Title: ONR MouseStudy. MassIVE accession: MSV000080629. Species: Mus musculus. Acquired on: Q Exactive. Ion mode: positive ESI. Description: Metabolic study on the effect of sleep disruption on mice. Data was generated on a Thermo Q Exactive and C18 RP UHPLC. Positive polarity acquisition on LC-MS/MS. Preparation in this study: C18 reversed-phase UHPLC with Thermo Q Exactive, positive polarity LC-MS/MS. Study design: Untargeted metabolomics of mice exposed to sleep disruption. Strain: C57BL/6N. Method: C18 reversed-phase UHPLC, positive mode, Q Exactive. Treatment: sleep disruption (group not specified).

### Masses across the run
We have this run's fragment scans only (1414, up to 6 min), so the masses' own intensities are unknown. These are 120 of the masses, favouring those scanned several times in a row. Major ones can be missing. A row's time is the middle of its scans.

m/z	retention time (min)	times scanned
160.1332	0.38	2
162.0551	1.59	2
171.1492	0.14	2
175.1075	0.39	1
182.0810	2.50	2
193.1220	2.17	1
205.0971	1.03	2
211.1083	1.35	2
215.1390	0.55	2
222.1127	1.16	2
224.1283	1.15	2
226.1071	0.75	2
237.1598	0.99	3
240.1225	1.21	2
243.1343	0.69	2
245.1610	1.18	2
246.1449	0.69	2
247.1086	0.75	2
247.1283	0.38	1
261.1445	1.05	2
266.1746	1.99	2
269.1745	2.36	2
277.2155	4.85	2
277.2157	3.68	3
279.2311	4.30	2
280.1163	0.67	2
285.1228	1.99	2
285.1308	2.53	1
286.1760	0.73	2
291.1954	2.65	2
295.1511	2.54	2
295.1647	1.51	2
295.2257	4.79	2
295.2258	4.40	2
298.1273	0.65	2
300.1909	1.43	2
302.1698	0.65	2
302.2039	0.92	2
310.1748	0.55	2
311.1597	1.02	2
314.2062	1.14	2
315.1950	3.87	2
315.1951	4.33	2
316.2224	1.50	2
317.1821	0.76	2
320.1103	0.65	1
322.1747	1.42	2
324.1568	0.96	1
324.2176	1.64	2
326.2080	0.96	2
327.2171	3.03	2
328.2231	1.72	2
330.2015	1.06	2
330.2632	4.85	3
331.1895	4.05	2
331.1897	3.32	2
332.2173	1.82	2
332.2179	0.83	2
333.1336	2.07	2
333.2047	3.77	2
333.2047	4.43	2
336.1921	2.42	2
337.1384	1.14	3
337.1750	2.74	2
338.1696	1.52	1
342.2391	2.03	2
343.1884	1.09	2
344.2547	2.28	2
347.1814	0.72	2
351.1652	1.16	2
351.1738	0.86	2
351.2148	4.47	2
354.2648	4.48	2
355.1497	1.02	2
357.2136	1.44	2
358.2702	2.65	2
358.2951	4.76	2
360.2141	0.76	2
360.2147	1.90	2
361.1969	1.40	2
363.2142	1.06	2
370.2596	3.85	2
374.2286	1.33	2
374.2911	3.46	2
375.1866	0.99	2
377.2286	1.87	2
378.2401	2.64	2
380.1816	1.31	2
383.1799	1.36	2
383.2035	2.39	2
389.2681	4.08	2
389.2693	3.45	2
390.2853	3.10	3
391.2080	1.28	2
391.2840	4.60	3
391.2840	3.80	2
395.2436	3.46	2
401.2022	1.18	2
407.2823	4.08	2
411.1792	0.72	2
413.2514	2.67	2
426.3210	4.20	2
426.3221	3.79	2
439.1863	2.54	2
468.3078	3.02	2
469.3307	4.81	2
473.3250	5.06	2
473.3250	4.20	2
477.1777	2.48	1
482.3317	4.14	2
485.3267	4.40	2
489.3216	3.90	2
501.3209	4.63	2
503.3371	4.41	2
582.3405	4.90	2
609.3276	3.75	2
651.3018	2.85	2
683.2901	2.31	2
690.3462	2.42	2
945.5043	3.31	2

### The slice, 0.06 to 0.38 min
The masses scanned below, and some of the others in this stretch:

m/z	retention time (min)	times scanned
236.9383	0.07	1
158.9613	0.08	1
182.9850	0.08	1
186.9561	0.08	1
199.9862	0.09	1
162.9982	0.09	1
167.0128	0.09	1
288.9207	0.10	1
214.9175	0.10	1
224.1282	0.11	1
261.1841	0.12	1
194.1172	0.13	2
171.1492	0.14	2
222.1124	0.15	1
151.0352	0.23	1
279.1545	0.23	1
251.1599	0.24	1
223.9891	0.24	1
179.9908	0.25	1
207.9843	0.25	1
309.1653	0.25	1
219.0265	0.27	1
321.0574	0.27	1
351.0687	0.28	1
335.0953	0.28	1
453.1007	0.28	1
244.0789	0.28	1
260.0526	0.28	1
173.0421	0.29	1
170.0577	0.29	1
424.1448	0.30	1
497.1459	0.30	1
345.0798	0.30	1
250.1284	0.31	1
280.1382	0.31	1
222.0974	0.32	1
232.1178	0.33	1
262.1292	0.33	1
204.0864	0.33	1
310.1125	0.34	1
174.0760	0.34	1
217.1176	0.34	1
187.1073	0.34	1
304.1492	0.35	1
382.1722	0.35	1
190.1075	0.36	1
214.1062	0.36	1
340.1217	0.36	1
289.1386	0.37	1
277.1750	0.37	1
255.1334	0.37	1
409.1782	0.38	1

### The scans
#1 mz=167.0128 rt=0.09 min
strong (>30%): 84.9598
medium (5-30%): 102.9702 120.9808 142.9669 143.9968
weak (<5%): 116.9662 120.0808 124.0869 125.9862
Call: Reads as calcium adduct ion (CaC5H7N2O2+).

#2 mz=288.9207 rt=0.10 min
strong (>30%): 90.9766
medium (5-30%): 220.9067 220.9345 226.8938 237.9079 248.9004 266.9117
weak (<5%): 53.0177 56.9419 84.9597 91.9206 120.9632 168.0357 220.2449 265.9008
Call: Reads as inorganic or metal-containing ion.

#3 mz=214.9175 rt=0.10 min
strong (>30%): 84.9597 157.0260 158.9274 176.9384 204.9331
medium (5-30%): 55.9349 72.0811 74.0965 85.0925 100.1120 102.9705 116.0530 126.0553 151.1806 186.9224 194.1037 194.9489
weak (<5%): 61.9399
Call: Reads as inorganic or metal-containing ion.

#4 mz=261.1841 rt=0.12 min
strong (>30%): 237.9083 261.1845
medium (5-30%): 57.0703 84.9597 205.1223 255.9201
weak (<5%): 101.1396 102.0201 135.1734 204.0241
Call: Ion formula probably C17H25O2+. This scan alone may not settle the call.

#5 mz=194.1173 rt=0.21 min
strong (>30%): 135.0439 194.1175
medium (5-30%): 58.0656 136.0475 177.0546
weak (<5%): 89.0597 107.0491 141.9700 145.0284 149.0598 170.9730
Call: [M]+ of C11H16NO2; best candidate, uncertain: (4-carboxyphenyl)methyl-trimethylazanium, C[N+](C)(C)Cc1ccc(C(=O)O)cc1.
Fragment ions: m/z 58.0656 C3H8N+; m/z 107.0491 C7H7O+ (C4H9NO lost); m/z 135.0439 C8H7O2+ (C3H9N lost); m/z 194.1175 C11H16NO2+ (precursor)
Chance of each structure for C11H16NO2 [M]+: (4-carboxyphenyl)methyl-trimethylazanium, C[N+](C)(C)Cc1ccc(C(=O)O)cc1: 55%; (3-carboxyphenyl)methyl-trimethylazanium, C[N+](C)(C)Cc1cccc(C(=O)O)c1: 6%; other: 39%

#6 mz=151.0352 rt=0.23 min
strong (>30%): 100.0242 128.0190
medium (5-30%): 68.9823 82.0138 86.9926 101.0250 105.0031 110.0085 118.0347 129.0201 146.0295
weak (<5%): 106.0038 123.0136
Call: Reads as magnesium adduct ion (MgC5H7N2O2+).

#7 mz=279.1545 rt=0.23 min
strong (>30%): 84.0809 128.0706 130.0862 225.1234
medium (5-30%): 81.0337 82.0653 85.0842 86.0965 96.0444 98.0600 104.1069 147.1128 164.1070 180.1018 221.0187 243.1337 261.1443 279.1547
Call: Ion C11H23N2O6+, likely [M+H]+ of C11H22N2O6; structure open. Class: Carboxylic acids and derivatives.
Fragment ions: m/z 81.0337 C5H5O+; m/z 82.0653 C5H8N+; m/z 84.0809 C5H10N+; m/z 86.0965 C5H12N+; m/z 96.0444 C5H6NO+; m/z 98.0600 C5H8NO+; m/z 104.1069 C5H14NO+; m/z 128.0706 C6H10NO2+; m/z 130.0862 C6H12NO2+; m/z 147.1128 C6H15N2O2+; m/z 164.1070 C10H14NO+; m/z 180.1018 C10H14NO2+; m/z 225.1234 C11H17N2O3+ (3 H2O lost); m/z 243.1337 C11H19N2O4+ (2 H2O lost); m/z 261.1443 C11H21N2O5+ (H2O lost); m/z 279.1547 C11H23N2O6+ (precursor)
Chance of each structure for C11H22N2O6 [M+H]+: NC(CCCCNCC(=O)C(O)C(O)CO)C(=O)O: 40%; NC(CCCCNCC1(O)OCC(O)C1O)C(=O)O: 23%; other: 37%

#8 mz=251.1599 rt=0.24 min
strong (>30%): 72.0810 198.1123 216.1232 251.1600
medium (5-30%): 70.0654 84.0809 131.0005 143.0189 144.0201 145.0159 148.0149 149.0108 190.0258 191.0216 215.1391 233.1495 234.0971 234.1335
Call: Ion C10H23N2O5+, likely [M+H]+ of C10H22N2O5; structure open. Class: Organooxygen compounds.
Fragment ions: m/z 70.0654 C4H8N+; m/z 72.0810 C4H10N+; m/z 84.0809 C5H10N+; m/z 198.1123 C10H16NO3+ (2 H2O + NH3 lost); m/z 215.1391 C10H19N2O3+ (2 H2O lost); m/z 216.1232 C10H18NO4+ (H2O + NH3 lost); m/z 233.1495 C10H21N2O4+ (H2O lost); m/z 234.1335 C10H20NO5+ (NH3 lost); m/z 251.1600 C10H23N2O5+ (precursor)
Chance of each structure for C10H22N2O5 [M+H]+: NCCCCNCC(=O)C(O)C(O)C(O)CO (in silico): 5%; NCCCCNC1C(O)OC(CO)C(O)C1O (in silico): 4%; NCCCCNCC1(O)OC(CO)C(O)C1O (in silico): 4%; NCCCCNC(C=O)C(O)C(O)C(O)CO (in silico): 3%; other: 84%

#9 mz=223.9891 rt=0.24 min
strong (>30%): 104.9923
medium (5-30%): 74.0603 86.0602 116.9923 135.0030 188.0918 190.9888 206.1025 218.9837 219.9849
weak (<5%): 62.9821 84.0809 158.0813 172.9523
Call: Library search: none. Formula: undetermined.

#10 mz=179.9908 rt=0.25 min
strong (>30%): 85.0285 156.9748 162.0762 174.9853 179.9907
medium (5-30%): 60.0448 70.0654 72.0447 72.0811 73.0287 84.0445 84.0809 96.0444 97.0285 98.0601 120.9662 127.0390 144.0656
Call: Ion formula probably C5H3NNaO5+. Possibly formed in the source. Much of the strong signal is not assigned to this ion.

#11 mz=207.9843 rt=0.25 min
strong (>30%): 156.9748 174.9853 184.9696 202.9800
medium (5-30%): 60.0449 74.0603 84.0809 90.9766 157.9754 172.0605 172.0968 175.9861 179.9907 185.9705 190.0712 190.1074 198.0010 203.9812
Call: Reads as inorganic or metal-containing ion. This scan alone may not settle the call.

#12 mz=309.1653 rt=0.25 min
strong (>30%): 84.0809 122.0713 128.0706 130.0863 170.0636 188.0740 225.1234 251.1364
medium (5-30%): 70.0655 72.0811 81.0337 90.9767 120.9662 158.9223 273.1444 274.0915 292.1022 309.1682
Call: Ion formula C12H25N2O7+; adduct and structure open. This scan alone may not settle the call.

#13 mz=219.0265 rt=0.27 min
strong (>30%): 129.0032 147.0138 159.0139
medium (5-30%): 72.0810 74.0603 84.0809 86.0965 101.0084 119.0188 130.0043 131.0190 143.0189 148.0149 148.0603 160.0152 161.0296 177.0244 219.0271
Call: Ion formula probably C6H12KO6+. This scan alone may not settle the call. Much of the strong signal is not assigned to this ion.

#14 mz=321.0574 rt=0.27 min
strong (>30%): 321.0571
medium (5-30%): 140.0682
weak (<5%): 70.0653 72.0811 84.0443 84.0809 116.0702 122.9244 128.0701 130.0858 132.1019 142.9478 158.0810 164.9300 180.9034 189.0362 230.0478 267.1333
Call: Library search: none. Formula: undetermined. Fragments with one fitting formula: 116.0702 C5H10NO2+, 84.0809 C5H10N+, 84.0443 C4H6NO+, 72.0811 C4H10N+, 70.0653 C4H8N+. Possible markers: 84.0809 (lysine or pipecolate immonium), 70.0653 (proline immonium).

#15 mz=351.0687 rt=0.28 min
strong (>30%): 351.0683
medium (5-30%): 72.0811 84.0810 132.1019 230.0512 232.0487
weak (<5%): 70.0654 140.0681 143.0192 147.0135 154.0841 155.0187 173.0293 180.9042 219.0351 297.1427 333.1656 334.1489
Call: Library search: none. Formula: undetermined. Fragments with one fitting formula: 84.0810 C5H10N+, 72.0811 C4H10N+, 70.0654 C4H8N+. Possible markers: 84.0810 (lysine or pipecolate immonium), 70.0654 (proline immonium).

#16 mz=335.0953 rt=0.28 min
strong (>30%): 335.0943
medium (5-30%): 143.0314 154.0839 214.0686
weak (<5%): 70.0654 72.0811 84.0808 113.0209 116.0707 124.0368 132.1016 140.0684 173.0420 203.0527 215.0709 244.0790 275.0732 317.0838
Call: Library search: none. Candidate ion formulas, none certain: C12H16N4NaO6+ 0.14. Mass differences fit H2O to 317.0838, C2H4O2 to 275.0732, C5H8O4 to 203.0527, C6H10O5 to 173.0420. Fragments with one fitting formula: 116.0707 C5H10NO2+, 84.0808 C5H10N+, 72.0811 C4H10N+, 70.0654 C4H8N+. Possible markers: 84.0808 (lysine or pipecolate immonium), 70.0654 (proline immonium).

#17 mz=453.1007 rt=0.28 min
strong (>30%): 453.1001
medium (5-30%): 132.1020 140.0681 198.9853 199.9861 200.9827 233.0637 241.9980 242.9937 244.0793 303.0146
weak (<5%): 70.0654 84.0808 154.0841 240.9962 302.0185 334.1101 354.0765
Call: Tentatively glycerol-3-phosphoethanolamine, NCCOP(=O)(O)OCC(O)CO or a related isomer (C5H14NO6P, [2M+Na]+). Another ion of the same compound would help confirm this.
Fragment ions: m/z 70.0654 C4H8N+; m/z 84.0808 C5H10N+; m/z 132.1020 C6H14NO2+; m/z 302.0185 C7H14NO8P2+; m/z 453.1001 C10H28N2NaO12P2+ (precursor)

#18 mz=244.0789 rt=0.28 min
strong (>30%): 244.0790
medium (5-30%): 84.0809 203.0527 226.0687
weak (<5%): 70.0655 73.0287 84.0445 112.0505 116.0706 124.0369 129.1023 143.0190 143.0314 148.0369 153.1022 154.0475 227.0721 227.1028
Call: Tentatively N-acetylglucosamine, CC(=O)NC1C(O)OC(CO)C(O)C1O or a related isomer (C8H15NO6, [M+Na]+).
Fragment ions: m/z 70.0655 C4H8N+; m/z 73.0287 C3H5O2+; m/z 84.0445 C4H6NO+; m/z 84.0809 C5H10N+; m/z 116.0706 C5H10NO2+; m/z 124.0369 C4H7NNaO2+; m/z 143.0314 C4H8NaO4+; m/z 154.0475 C5H9NNaO3+ (C3H6O3 lost); m/z 203.0527 C6H12NaO6+ (C2H3N lost); m/z 226.0687 C8H13NNaO5+ (H2O lost); m/z 244.0790 C8H15NNaO6+ (precursor)
Chance of each structure for C8H15NO6 [M+Na]+: N-acetylglucosamine, CC(=O)NC1C(O)OC(CO)C(O)C1O: 35%; N-Acetyl-D-Mannosamine, CC(=O)NC(C=O)C(O)C(O)C(O)CO: 12%; other: 53%

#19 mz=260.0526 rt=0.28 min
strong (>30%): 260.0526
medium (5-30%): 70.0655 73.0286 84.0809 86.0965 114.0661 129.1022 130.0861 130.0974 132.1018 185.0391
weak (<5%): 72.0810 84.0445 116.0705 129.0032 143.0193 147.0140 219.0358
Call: Elutes with scan 18, and the two masses fit one molecule, C8H15NO6, as [M+Na]+ there and [M+K]+ here. Tentatively N-acetylglucosamine, CC(=O)NC1C(O)OC(CO)C(O)C1O or a related isomer (C8H15NO6, [M+K]+). Another ion of the same compound would help confirm this.
Fragment ions: m/z 70.0655 C4H8N+; m/z 72.0810 C4H10N+; m/z 73.0286 C3H5O2+; m/z 84.0445 C4H6NO+; m/z 84.0809 C5H10N+; m/z 86.0965 C5H12N+; m/z 116.0705 C5H10NO2+; m/z 130.0861 C6H12NO2+; m/z 132.1018 C6H14NO2+; m/z 260.0526 C8H15KNO6+ (precursor)

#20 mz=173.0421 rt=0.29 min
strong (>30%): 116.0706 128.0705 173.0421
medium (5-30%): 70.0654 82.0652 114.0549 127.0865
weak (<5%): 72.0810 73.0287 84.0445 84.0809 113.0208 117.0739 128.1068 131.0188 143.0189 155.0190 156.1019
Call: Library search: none. Formula: undetermined.

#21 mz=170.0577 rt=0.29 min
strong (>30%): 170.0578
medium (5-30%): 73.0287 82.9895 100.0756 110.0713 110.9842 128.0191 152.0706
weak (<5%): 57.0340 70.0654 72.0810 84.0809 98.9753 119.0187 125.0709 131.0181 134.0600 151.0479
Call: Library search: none. Formula: undetermined. Mass differences fit C3H9N to 110.9842, H3PO4 to 72.0810. Fragments with one fitting formula: 73.0287 C3H5O2+, 72.0810 C4H10N+, 70.0654 C4H8N+, 57.0340 C3H5O+. Possible markers: 70.0654 (proline immonium).

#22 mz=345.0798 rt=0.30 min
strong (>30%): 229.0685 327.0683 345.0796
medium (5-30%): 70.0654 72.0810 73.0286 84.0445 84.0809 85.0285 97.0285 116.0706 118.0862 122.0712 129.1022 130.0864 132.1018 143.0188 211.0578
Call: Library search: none. Candidate ion formulas, none certain: C8H18N4O9P+ 0.22. Mass differences fit H2O to 327.0683. Fragments with one fitting formula: 130.0864 C6H12NO2+, 118.0862 C5H12NO2+, 116.0706 C5H10NO2+, 85.0285 C4H5O2+, 84.0809 C5H10N+, 84.0445 C4H6NO+, 73.0286 C3H5O2+, 72.0810 C4H10N+, 70.0654 C4H8N+. Possible markers: 84.0809 (lysine or pipecolate immonium), 84.0445 (glutamate or glutamine fragment), 70.0654 (proline immonium).

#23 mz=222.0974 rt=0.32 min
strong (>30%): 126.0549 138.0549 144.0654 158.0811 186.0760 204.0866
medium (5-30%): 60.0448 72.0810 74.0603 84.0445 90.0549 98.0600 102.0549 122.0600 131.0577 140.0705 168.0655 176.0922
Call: Appears at about the same time as scan 18, and together they fit one molecule, C8H15NO6, as [M+Na]+ there and [M+H]+ here. That would make the ion C8H16NO6+.
Fragment ions: m/z 60.0448 C2H6NO+; m/z 72.0810 C4H10N+; m/z 74.0603 C3H8NO+; m/z 84.0445 C4H6NO+; m/z 90.0549 C3H8NO2+; m/z 98.0600 C5H8NO+; m/z 102.0549 C4H8NO2+; m/z 122.0600 C7H8NO+; m/z 126.0549 C6H8NO2+; m/z 138.0549 C7H8NO2+; m/z 140.0705 C7H10NO2+; m/z 144.0654 C6H10NO3+ (C2H6O3 lost); m/z 158.0811 C7H12NO3+ (CH2O2 + H2O lost); m/z 168.0655 C8H10NO3+ (3 H2O lost); m/z 176.0922 C7H14NO4+ (CH2O2 lost); m/z 186.0760 C8H12NO4+ (2 H2O lost); m/z 204.0866 C8H14NO5+ (H2O lost)
Chance of each structure for C8H15NO6 [M+H]+: N-Acetyl-D-Mannosamine, CC(=O)NC(C=O)C(O)C(O)C(O)CO: 11%; N-acetylglucosamine, CC(=O)NC1C(O)OC(CO)C(O)C1O: 10%; CN(C=O)C1C(O)OC(CO)C(O)C1O: 4%; other: 75%

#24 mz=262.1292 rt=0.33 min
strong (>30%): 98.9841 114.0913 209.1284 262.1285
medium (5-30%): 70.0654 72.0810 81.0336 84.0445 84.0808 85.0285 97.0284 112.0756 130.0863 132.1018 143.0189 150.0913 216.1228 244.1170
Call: Ion formula probably C11H20NO6+. This scan alone may not settle the call.
Fragment ions: m/z 70.0654 C4H8N+; m/z 72.0810 C4H10N+; m/z 81.0336 C5H5O+; m/z 84.0445 C4H6NO+; m/z 84.0808 C5H10N+; m/z 85.0285 C4H5O2+; m/z 97.0284 C5H5O2+; m/z 112.0756 C6H10NO+; m/z 114.0913 C6H12NO+; m/z 130.0863 C6H12NO2+; m/z 132.1018 C6H14NO2+; m/z 150.0913 C9H12NO+; m/z 216.1228 C10H18NO4+ (CH2O2 lost); m/z 244.1170 C11H18NO5+ (H2O lost); m/z 262.1285 C11H20NO6+ (precursor)

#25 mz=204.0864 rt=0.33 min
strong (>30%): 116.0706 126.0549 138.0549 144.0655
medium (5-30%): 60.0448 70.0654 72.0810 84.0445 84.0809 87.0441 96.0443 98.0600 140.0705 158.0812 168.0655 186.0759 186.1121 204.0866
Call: Likely N-acetylglucosamine, CC(=O)NC1C(O)OC(CO)C(O)C1O or a close isomer (C8H15NO6, [M+H-H2O]+). Class: Organooxygen compounds.
Fragment ions: m/z 60.0448 C2H6NO+; m/z 70.0654 C4H8N+; m/z 72.0810 C4H10N+; m/z 84.0445 C4H6NO+; m/z 84.0809 C5H10N+; m/z 87.0441 C4H7O2+; m/z 96.0443 C5H6NO+; m/z 98.0600 C5H8NO+; m/z 116.0706 C5H10NO2+ (C3H4O3 lost); m/z 126.0549 C6H8NO2+ (C2H6O3 lost); m/z 138.0549 C7H8NO2+; m/z 140.0705 C7H10NO2+ (CH2O2 + H2O lost); m/z 144.0655 C6H10NO3+ (C2H4O2 lost); m/z 158.0812 C7H12NO3+ (CH2O2 lost); m/z 168.0655 C8H10NO3+ (2 H2O lost); m/z 186.0759 C8H12NO4+ (H2O lost); m/z 204.0866 C8H14NO5+ (precursor)
Chance of each structure for C8H15NO6 [M+H-H2O]+: N-acetylglucosamine, CC(=O)NC1C(O)OC(CO)C(O)C1O: 43%; N-Acetyl-D-Mannosamine, CC(=O)NC(C=O)C(O)C(O)C(O)CO: 5%; CC(=O)NC1C(O)C(O)OC(CO)C1O: 4%; other: 48%

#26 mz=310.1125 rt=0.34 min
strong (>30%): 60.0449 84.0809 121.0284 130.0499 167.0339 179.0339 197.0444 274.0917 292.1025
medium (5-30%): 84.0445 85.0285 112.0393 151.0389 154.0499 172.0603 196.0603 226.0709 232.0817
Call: [M+H]+ of C11H19NO9; best candidate, uncertain: N-acetylneuraminate, CC(=O)NC1C(O)CC(O)(C(=O)O)OC1C(O)C(O)CO.
Fragment ions: m/z 60.0449 C2H6NO+; m/z 84.0445 C4H6NO+; m/z 84.0809 C5H10N+; m/z 85.0285 C4H5O2+; m/z 112.0393 C5H6NO2+; m/z 121.0284 C7H5O2+; m/z 130.0499 C5H8NO3+; m/z 151.0389 C8H7O3+; m/z 154.0499 C7H8NO3+; m/z 167.0339 C8H7O4+; m/z 172.0603 C7H10NO4+; m/z 179.0339 C9H7O4+; m/z 196.0603 C9H10NO4+; m/z 197.0444 C9H9O5+; m/z 226.0709 C10H12NO5+; m/z 232.0817 C9H14NO6+ (C2H6O3 lost); m/z 274.0917 C11H16NO7+ (2 H2O lost); m/z 292.1025 C11H18NO8+ (H2O lost)
Chance of each structure for C11H19NO9 [M+H]+: N-acetylneuraminate, CC(=O)NC1C(O)CC(O)(C(=O)O)OC1C(O)C(O)CO: 66%; Aceneuramic acid, CC(=O)NC(C(O)CC(=O)C(=O)O)C(O)C(O)C(O)CO: 6%; other: 28%

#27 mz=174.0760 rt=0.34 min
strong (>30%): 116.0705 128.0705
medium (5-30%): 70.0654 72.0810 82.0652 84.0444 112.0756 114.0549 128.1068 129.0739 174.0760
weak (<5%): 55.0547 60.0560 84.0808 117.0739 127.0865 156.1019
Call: Ion C7H12NO4+, likely [M+H]+ of C7H11NO4; structure open. Class: Carboxylic acids and derivatives.
Fragment ions: m/z 70.0654 C4H8N+; m/z 72.0810 C4H10N+; m/z 82.0652 C5H8N+ (C2H4O4 lost); m/z 84.0444 C4H6NO+ (C3H6O3 lost); m/z 84.0808 C5H10N+ (C2H2O4 lost); m/z 112.0756 C6H10NO+ (CH2O3 lost); m/z 114.0549 C5H8NO2+ (C2H4O2 lost); m/z 116.0705 C5H10NO2+ (C2H2O2 lost); m/z 128.0705 C6H10NO2+ (CH2O2 lost); m/z 174.0760 C7H12NO4+ (precursor)
Chance of each structure for C7H11NO4 [M+H]+: 2,6-Piperidinedicarboxylic acid, O=C(O)C1CCCC(C(=O)O)N1: 14%; other: 86%

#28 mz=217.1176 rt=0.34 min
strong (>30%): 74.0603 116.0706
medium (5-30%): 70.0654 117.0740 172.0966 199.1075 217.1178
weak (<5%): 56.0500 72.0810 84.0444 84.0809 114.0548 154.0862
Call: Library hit: H-thr-pro-oh; C9H16N2O4; [M+H]+; CC(O)C(N)C(=O)N1CCCC1C(=O)O. A positional isomer or stereoisomer could give the same spectrum.
Fragment ions: m/z 56.0500 C3H6N+; m/z 70.0654 C4H8N+ pyrrolinium (proline/pyrrolidine immonium); m/z 72.0810 C4H10N+; m/z 74.0603 C3H8NO+; m/z 84.0444 C4H6NO+; m/z 84.0809 C5H10N+; m/z 114.0548 C5H8NO2+ (piece *N1CCCC1C(=O)O); m/z 116.0706 C5H10NO2+ (piece *N1CCCC1C(=O)O); m/z 154.0862 C8H12NO2+ (CH5NO2 lost); m/z 172.0966 C8H14NO3+ (CH3NO lost); m/z 199.1075 C9H15N2O3+ (H2O lost); m/z 217.1178 C9H17N2O4+ (precursor)

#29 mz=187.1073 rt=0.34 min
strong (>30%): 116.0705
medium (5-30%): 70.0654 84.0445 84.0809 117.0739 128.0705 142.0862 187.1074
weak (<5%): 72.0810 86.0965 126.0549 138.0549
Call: Tentatively Alanyl-proline, CC(N)C(=O)N1CCCC1C(=O)O or a related isomer (C8H14N2O3, [M+H]+). Class: Carboxylic acids and derivatives.
Fragment ions: m/z 70.0654 C4H8N+; m/z 72.0810 C4H10N+; m/z 84.0445 C4H6NO+; m/z 84.0809 C5H10N+; m/z 86.0965 C5H12N+; m/z 116.0705 C5H10NO2+ (C3H5NO lost); m/z 128.0705 C6H10NO2+ (C2H5NO lost); m/z 138.0549 C7H8NO2+; m/z 142.0862 C7H12NO2+ (CH3NO lost); m/z 187.1074 C8H15N2O3+ (precursor)

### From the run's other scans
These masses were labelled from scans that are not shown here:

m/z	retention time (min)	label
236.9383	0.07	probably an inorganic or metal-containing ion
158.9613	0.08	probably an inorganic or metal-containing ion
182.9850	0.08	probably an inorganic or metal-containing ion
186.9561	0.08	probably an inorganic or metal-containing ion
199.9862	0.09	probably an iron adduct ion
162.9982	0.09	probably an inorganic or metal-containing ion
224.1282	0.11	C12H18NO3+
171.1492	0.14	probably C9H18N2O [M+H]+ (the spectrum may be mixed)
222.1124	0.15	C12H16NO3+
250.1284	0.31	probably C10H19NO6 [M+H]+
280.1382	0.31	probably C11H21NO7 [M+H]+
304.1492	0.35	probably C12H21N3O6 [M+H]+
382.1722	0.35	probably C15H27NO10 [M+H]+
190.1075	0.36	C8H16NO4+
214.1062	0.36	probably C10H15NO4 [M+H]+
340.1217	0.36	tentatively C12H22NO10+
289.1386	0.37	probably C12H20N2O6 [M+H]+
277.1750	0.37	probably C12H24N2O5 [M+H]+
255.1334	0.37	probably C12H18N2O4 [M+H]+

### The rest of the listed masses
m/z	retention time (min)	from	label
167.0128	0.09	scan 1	probably a calcium adduct ion
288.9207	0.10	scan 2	probably an inorganic or metal-containing ion
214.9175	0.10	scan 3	probably an inorganic or metal-containing ion
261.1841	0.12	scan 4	tentatively C17H25O2+
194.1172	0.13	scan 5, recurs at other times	tentatively (4-carboxyphenyl)methyl-trimethylazanium, C11H16NO2 [M]+, usually a lab contaminant (perhaps background, or a peak's tail)
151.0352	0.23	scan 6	probably a magnesium adduct ion
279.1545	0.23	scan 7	probably C11H22N2O6 [M+H]+
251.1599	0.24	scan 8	probably C10H22N2O5 [M+H]+
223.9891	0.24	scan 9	unknown
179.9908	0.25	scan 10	tentatively C5H3NNaO5+ (the spectrum may be mixed)
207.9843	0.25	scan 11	probably an inorganic or metal-containing ion
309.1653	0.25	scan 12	probably C12H25N2O7+
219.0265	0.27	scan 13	tentatively C6H12KO6+ (the spectrum may be mixed)
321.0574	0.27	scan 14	unknown
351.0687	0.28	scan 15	unknown
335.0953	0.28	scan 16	unknown
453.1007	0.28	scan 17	tentatively glycerol-3-phosphoethanolamine or an isomer, C5H14NO6P [2M+Na]+
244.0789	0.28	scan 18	tentatively N-acetylglucosamine or an isomer, C8H15NO6 [M+Na]+
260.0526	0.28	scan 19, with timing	probably [M+K]+ of the molecule that gives 244.0789 (tentatively N-acetylglucosamine or an isomer)
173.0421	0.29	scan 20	unknown
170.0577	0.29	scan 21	unknown
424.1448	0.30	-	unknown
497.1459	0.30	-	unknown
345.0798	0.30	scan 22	unknown
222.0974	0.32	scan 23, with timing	probably [M+H]+ of the molecule that gives 204.0864 (likely N-acetylglucosamine or an isomer)
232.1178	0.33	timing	probably [M+H-H2O]+ of the molecule that gives 250.1284 (C10H19NO6)
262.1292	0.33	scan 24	tentatively C11H20NO6+
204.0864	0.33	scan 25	likely N-acetylglucosamine or an isomer, C8H15NO6 [M+H-H2O]+
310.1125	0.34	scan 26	tentatively N-acetylneuraminate, C11H19NO9 [M+H]+
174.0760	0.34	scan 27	probably C7H11NO4 [M+H]+
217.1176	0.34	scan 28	putatively H-thr-pro-oh, C9H16N2O4 [M+H]+
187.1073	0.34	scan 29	tentatively Alanyl-proline or an isomer, C8H14N2O3 [M+H]+
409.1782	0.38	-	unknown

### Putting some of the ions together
- At 0.28 min, 2 masses probably come from one molecule, tentatively N-acetylglucosamine or an isomer (C8H15NO6): 244.0789 [M+Na]+ and 260.0526 [M+K]+.
- At 0.31 min, 2 masses probably come from one molecule, C10H19NO6: 250.1284 [M+H]+ and 232.1178 [M+H-H2O]+.
- At 0.33 min, 2 masses probably come from one molecule, likely N-acetylglucosamine or an isomer (C8H15NO6): 204.0864 [M+H-H2O]+ and 222.0974 [M+H]+.